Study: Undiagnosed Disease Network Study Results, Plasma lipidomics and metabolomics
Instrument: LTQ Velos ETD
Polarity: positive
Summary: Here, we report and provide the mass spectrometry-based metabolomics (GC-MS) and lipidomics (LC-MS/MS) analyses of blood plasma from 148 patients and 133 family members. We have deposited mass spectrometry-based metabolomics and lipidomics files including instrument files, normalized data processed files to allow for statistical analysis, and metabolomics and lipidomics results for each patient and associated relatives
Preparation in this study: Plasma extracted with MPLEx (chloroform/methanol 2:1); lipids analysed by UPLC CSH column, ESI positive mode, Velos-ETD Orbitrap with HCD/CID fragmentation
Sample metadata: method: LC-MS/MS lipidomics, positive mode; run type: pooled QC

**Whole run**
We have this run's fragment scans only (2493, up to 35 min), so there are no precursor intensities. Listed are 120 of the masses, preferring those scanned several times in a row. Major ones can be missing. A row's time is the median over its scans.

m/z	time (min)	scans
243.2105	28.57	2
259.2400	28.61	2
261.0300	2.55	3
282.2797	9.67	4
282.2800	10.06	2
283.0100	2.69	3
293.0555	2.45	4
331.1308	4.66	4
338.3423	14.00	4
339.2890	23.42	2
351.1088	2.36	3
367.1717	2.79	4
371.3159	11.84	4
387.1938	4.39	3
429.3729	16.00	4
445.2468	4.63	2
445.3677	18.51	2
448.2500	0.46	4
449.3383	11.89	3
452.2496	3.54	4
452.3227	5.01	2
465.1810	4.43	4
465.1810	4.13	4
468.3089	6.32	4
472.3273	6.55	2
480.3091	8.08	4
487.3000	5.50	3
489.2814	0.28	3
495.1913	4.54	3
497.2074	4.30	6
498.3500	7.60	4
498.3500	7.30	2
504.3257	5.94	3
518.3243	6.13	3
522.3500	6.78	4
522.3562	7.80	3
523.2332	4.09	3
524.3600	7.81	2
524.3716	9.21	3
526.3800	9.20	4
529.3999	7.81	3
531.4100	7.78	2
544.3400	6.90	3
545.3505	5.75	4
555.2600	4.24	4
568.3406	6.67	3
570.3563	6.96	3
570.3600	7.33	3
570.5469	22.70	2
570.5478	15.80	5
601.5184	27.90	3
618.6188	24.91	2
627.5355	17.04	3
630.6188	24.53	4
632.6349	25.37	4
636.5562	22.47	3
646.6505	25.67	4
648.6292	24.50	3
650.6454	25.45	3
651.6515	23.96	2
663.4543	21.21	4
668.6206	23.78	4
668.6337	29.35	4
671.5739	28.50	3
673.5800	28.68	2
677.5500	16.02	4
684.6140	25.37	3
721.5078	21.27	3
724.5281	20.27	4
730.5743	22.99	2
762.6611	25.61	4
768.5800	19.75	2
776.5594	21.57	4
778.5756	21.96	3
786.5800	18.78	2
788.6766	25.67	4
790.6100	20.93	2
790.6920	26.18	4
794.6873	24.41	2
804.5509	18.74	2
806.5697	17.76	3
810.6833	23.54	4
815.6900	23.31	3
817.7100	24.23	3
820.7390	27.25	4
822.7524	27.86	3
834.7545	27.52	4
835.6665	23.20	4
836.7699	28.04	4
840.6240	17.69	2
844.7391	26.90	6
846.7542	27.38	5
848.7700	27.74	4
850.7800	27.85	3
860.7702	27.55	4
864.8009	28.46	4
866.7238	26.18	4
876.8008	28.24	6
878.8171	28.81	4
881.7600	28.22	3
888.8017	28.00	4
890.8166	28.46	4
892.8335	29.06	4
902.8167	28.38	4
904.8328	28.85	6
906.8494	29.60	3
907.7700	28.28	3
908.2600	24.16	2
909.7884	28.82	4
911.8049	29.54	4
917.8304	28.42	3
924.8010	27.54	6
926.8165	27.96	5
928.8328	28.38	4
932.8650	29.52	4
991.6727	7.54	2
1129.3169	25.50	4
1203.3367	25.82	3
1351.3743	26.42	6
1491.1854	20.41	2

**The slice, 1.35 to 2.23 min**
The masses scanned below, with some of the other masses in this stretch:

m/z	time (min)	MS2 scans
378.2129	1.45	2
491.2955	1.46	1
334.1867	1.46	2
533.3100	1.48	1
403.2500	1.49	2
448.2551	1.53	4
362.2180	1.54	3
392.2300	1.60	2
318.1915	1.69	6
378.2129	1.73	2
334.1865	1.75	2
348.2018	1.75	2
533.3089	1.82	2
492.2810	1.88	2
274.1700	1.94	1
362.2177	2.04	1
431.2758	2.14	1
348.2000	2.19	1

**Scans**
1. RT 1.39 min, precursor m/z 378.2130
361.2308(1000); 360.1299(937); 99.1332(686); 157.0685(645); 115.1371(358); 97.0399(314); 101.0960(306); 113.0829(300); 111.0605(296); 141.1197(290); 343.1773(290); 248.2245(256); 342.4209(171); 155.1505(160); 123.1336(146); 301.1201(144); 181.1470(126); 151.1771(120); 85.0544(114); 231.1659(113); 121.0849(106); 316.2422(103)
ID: Best ion formula, uncertain: C17H32NO8+. This scan alone may not settle the call. Some main peaks are unassigned, so the spectrum may be mixed.

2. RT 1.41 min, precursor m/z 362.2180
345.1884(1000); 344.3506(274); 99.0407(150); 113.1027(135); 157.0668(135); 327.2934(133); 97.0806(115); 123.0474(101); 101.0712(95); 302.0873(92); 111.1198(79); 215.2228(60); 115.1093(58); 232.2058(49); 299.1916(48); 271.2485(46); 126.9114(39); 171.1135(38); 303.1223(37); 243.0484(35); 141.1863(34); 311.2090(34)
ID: Composition C17H32NO7+; not identified further. This scan alone may not settle the call.

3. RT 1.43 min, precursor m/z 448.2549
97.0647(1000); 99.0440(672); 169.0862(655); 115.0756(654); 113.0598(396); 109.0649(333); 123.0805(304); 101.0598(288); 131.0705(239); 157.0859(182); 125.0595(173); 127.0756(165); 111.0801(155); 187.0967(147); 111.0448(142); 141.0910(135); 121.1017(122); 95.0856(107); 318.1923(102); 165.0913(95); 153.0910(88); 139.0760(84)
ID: Best ion formula, uncertain: C21H38NO9+.
Annotated peaks:
318.1923 = C15H28NO6+
187.0967 = C9H15O4+
169.0862 = C9H13O3+
165.0913 = C10H13O2+
157.0859 = C8H13O3+
153.0910 = C9H13O2+
141.0910 = C8H13O2+
139.0760 = C8H11O2+
131.0705 = C6H11O3+
127.0756 = C7H11O2+
125.0595 = C7H9O2+
123.0805 = C8H11O+
121.1017 = C9H13+
115.0756 = C6H11O2+
113.0598 = C6H9O2+
111.0801 = C7H11O+
111.0448 = C6H7O2+
109.0649 = C7H9O+
101.0598 = C5H9O2+
99.0440 = C5H7O2+
97.0647 = C6H9O+
95.0856 = C7H11+

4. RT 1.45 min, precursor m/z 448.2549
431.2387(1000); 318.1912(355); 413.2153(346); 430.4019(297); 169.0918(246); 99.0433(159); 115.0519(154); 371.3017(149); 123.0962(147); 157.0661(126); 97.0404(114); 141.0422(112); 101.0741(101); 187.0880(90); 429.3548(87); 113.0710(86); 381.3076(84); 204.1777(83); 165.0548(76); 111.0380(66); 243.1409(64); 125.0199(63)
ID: By mass alone: 113.0710 C5H9N2O+, 97.0404 C4H5N2O+.

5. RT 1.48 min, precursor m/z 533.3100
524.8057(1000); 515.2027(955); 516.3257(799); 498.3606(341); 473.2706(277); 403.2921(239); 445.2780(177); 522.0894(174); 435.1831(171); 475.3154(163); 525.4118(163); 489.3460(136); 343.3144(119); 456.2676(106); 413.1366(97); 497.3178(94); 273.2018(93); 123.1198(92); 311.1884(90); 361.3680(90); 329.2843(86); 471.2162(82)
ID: Best ion formula, uncertain: C30H45O8+. This scan alone may not settle the call. Some main peaks are unassigned, so the spectrum may be mixed.

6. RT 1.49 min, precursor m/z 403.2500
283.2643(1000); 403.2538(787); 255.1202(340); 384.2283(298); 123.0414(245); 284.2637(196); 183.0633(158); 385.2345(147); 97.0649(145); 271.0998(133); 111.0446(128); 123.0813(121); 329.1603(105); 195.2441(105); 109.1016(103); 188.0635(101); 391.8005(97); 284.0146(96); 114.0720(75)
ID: By mass alone: 123.0813 C8H11O+, 111.0446 C6H7O2+, 109.1016 C8H13+.

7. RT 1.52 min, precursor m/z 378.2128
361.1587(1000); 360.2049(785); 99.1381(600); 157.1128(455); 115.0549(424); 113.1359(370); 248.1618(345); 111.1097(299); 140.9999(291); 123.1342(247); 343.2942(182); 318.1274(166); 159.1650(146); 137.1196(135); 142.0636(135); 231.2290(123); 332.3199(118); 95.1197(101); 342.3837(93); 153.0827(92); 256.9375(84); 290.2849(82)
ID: Best ion formula, uncertain: C17H32NO8+. This scan alone may not settle the call.

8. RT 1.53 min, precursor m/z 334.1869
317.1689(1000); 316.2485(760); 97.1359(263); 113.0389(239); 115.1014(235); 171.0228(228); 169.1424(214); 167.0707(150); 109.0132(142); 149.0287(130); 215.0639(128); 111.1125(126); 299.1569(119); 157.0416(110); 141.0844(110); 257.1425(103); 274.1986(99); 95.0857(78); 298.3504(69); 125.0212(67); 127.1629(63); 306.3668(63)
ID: By mass alone: 113.0389 C9H5+, 95.0857 C7H11+.

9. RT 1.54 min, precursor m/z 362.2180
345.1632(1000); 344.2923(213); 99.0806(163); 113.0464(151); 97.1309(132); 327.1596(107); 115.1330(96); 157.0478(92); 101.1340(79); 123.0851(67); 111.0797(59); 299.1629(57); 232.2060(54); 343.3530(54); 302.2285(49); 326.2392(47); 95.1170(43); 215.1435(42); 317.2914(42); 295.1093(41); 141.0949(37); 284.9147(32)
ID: Composition C17H32NO7+; not identified further. This scan alone may not settle the call. Some main peaks are unassigned, so the spectrum may be mixed.

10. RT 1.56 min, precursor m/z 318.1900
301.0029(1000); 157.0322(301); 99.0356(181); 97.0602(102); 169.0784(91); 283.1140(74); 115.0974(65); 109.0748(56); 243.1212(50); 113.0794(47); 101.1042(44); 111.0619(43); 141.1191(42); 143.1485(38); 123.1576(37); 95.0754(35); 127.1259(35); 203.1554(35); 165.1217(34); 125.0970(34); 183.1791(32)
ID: Composition C15H28NO6+; not identified further. This scan alone may not settle the call. Some main peaks are unassigned, so the spectrum may be mixed.

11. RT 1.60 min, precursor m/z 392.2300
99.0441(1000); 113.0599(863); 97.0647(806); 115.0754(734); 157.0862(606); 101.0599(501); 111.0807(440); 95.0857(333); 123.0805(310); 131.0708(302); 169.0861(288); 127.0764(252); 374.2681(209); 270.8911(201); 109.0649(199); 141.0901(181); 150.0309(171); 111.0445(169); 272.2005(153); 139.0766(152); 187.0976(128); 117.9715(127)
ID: By mass alone: 157.0862 C8H13O3+, 131.0708 C6H11O3+, 127.0764 C7H11O2+, 113.0599 C6H9O2+, 111.0807 C7H11O+, 111.0445 C6H7O2+, 101.0599 C5H9O2+, 95.0857 C7H11+.

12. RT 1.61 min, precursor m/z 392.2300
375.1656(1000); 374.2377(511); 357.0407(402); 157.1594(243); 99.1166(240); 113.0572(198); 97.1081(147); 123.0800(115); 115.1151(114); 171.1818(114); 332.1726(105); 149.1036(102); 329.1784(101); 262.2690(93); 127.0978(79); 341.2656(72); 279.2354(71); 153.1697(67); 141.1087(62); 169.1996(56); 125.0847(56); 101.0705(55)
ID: Best ion formula, uncertain: C19H30N5O4+. This scan alone may not settle the call.

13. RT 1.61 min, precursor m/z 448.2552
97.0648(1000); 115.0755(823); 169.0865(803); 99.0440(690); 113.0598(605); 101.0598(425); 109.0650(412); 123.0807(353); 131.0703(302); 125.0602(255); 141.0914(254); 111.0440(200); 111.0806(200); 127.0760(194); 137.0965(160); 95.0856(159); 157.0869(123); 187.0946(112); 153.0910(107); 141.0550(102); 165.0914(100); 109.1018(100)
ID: Best ion formula, uncertain: C21H38NO9+.
Annotated peaks:
169.0865 = C9H13O3+
165.0914 = C10H13O2+
157.0869 = C8H13O3+
153.0910 = C9H13O2+
141.0914 = C8H13O2+
141.0550 = C7H9O3+
137.0965 = C9H13O+
131.0703 = C6H11O3+
127.0760 = C7H11O2+
125.0602 = C7H9O2+
123.0807 = C8H11O+
115.0755 = C6H11O2+
113.0598 = C6H9O2+
111.0806 = C7H11O+
111.0440 = C6H7O2+
109.1018 = C8H13+
109.0650 = C7H9O+
101.0598 = C5H9O2+
99.0440 = C5H7O2+
97.0648 = C6H9O+
95.0856 = C7H11+

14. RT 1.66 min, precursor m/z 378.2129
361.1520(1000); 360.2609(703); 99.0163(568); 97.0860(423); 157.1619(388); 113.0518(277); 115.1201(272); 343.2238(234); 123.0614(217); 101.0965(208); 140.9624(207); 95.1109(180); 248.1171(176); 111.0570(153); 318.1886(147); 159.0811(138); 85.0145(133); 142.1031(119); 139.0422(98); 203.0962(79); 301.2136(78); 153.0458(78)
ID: Best ion formula, uncertain: C17H32NO8+. This scan alone may not settle the call. Some main peaks are unassigned, so the spectrum may be mixed.

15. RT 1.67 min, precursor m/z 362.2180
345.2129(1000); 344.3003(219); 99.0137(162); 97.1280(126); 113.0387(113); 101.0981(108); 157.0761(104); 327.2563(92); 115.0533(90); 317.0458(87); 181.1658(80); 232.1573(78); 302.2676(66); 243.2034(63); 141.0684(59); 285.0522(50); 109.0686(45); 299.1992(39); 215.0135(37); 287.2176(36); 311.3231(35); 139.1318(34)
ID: Best ion formula, uncertain: C17H32NO7+. This scan alone may not settle the call.

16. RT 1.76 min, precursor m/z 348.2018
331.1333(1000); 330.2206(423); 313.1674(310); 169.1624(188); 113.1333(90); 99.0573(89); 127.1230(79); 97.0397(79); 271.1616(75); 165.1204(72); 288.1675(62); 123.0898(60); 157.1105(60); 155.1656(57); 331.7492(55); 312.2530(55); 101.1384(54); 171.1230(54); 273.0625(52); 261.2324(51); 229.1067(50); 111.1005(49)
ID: Best ion formula, uncertain: C16H30NO7+. This scan alone may not settle the call. Some main peaks are unassigned, so the spectrum may be mixed.

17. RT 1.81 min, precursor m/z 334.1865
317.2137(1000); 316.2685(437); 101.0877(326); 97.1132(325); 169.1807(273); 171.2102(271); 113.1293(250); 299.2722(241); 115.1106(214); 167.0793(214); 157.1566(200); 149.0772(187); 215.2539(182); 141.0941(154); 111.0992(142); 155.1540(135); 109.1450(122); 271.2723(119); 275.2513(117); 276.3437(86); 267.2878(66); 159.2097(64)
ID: By mass alone: 171.2102 C12H27+, 155.1540 C9H19N2+.

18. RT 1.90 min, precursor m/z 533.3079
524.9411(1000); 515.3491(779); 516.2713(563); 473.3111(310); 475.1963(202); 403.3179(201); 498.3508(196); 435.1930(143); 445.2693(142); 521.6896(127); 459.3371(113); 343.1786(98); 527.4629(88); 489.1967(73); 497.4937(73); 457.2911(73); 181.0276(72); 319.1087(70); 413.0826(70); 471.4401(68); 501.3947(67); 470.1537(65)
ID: Best ion formula, uncertain: C28H46NaO8+. This scan alone may not settle the call.

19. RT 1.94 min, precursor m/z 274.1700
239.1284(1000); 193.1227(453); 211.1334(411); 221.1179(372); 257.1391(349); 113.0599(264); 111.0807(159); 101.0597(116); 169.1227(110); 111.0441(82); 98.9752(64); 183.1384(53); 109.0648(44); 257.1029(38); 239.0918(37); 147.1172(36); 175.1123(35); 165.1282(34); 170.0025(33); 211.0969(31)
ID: By mass alone: 111.0807 C7H11O+.

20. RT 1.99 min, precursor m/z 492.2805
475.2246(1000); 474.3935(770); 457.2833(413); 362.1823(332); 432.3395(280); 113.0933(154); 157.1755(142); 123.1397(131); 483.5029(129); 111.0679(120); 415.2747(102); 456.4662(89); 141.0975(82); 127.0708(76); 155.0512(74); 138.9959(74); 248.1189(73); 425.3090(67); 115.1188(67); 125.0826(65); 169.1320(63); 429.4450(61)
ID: Composition C23H42NO10+; not identified further. This scan alone may not settle the call. Some main peaks are unassigned, so the spectrum may be mixed.

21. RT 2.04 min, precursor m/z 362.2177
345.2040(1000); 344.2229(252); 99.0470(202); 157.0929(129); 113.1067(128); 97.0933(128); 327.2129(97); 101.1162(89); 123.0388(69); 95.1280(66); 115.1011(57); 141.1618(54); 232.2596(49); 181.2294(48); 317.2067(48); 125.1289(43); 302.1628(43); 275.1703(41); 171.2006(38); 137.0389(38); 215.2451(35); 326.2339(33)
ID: Composition C17H32NO7+; not identified further. This scan alone may not settle the call. Some main peaks are unassigned, so the spectrum may be mixed.

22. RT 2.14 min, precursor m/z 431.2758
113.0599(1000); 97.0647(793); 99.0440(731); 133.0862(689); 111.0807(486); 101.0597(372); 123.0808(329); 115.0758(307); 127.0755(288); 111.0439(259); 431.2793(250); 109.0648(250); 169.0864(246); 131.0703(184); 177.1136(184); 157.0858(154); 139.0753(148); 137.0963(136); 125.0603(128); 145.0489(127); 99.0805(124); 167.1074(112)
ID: By mass alone: 167.1074 C10H15O2+, 137.0963 C9H13O+, 133.0862 C6H13O3+, 125.0603 C7H9O2+, 123.0808 C8H11O+, 115.0758 C6H11O2+, 113.0599 C6H9O2+, 111.0807 C7H11O+. Formula candidates: C21H39N2O7+ 0.42; C24H40NaO5+ 0.28.

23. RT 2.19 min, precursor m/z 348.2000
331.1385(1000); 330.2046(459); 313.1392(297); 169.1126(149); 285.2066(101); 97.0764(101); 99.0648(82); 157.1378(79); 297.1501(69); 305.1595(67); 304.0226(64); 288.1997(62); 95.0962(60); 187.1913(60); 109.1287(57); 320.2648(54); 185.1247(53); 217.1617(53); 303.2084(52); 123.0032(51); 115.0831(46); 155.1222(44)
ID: Best ion formula, uncertain: C16H30NO7+. This scan alone may not settle the call. Some main peaks are unassigned, so the spectrum may be mixed.

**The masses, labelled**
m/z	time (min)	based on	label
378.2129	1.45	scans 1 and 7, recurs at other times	tentatively C17H32NO8+ (the spectrum may be mixed) (perhaps background, or a peak's tail)
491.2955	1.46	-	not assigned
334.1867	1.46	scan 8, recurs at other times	not assigned (perhaps background, or a peak's tail)
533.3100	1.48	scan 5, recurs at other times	tentatively C30H45O8+ (the spectrum may be mixed) (perhaps background, or a peak's tail)
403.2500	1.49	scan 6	not assigned
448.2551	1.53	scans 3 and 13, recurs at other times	tentatively C21H38NO9+ (perhaps background, or a peak's tail)
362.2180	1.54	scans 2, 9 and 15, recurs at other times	probably C17H32NO7+ (perhaps background, or a peak's tail)
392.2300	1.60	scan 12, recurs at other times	tentatively C19H30N5O4+ (perhaps background, or a peak's tail)
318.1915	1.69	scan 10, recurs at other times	probably C15H28NO6+ (the spectrum may be mixed) (perhaps background, or a peak's tail)
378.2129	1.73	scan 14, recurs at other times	tentatively C17H32NO8+ (the spectrum may be mixed) (perhaps background, or a peak's tail)
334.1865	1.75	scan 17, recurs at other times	not assigned (perhaps background, or a peak's tail)
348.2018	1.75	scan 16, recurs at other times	tentatively C16H30NO7+ (the spectrum may be mixed) (perhaps background, or a peak's tail)
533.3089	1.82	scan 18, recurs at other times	tentatively C28H46NaO8+ (perhaps background, or a peak's tail)
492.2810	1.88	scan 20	probably C23H42NO10+ (the spectrum may be mixed)
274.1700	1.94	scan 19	not assigned
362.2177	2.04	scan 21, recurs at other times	probably C17H32NO7+ (the spectrum may be mixed) (perhaps background, or a peak's tail)
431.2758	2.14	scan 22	not assigned
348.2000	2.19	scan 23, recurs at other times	tentatively C16H30NO7+ (the spectrum may be mixed) (perhaps background, or a peak's tail)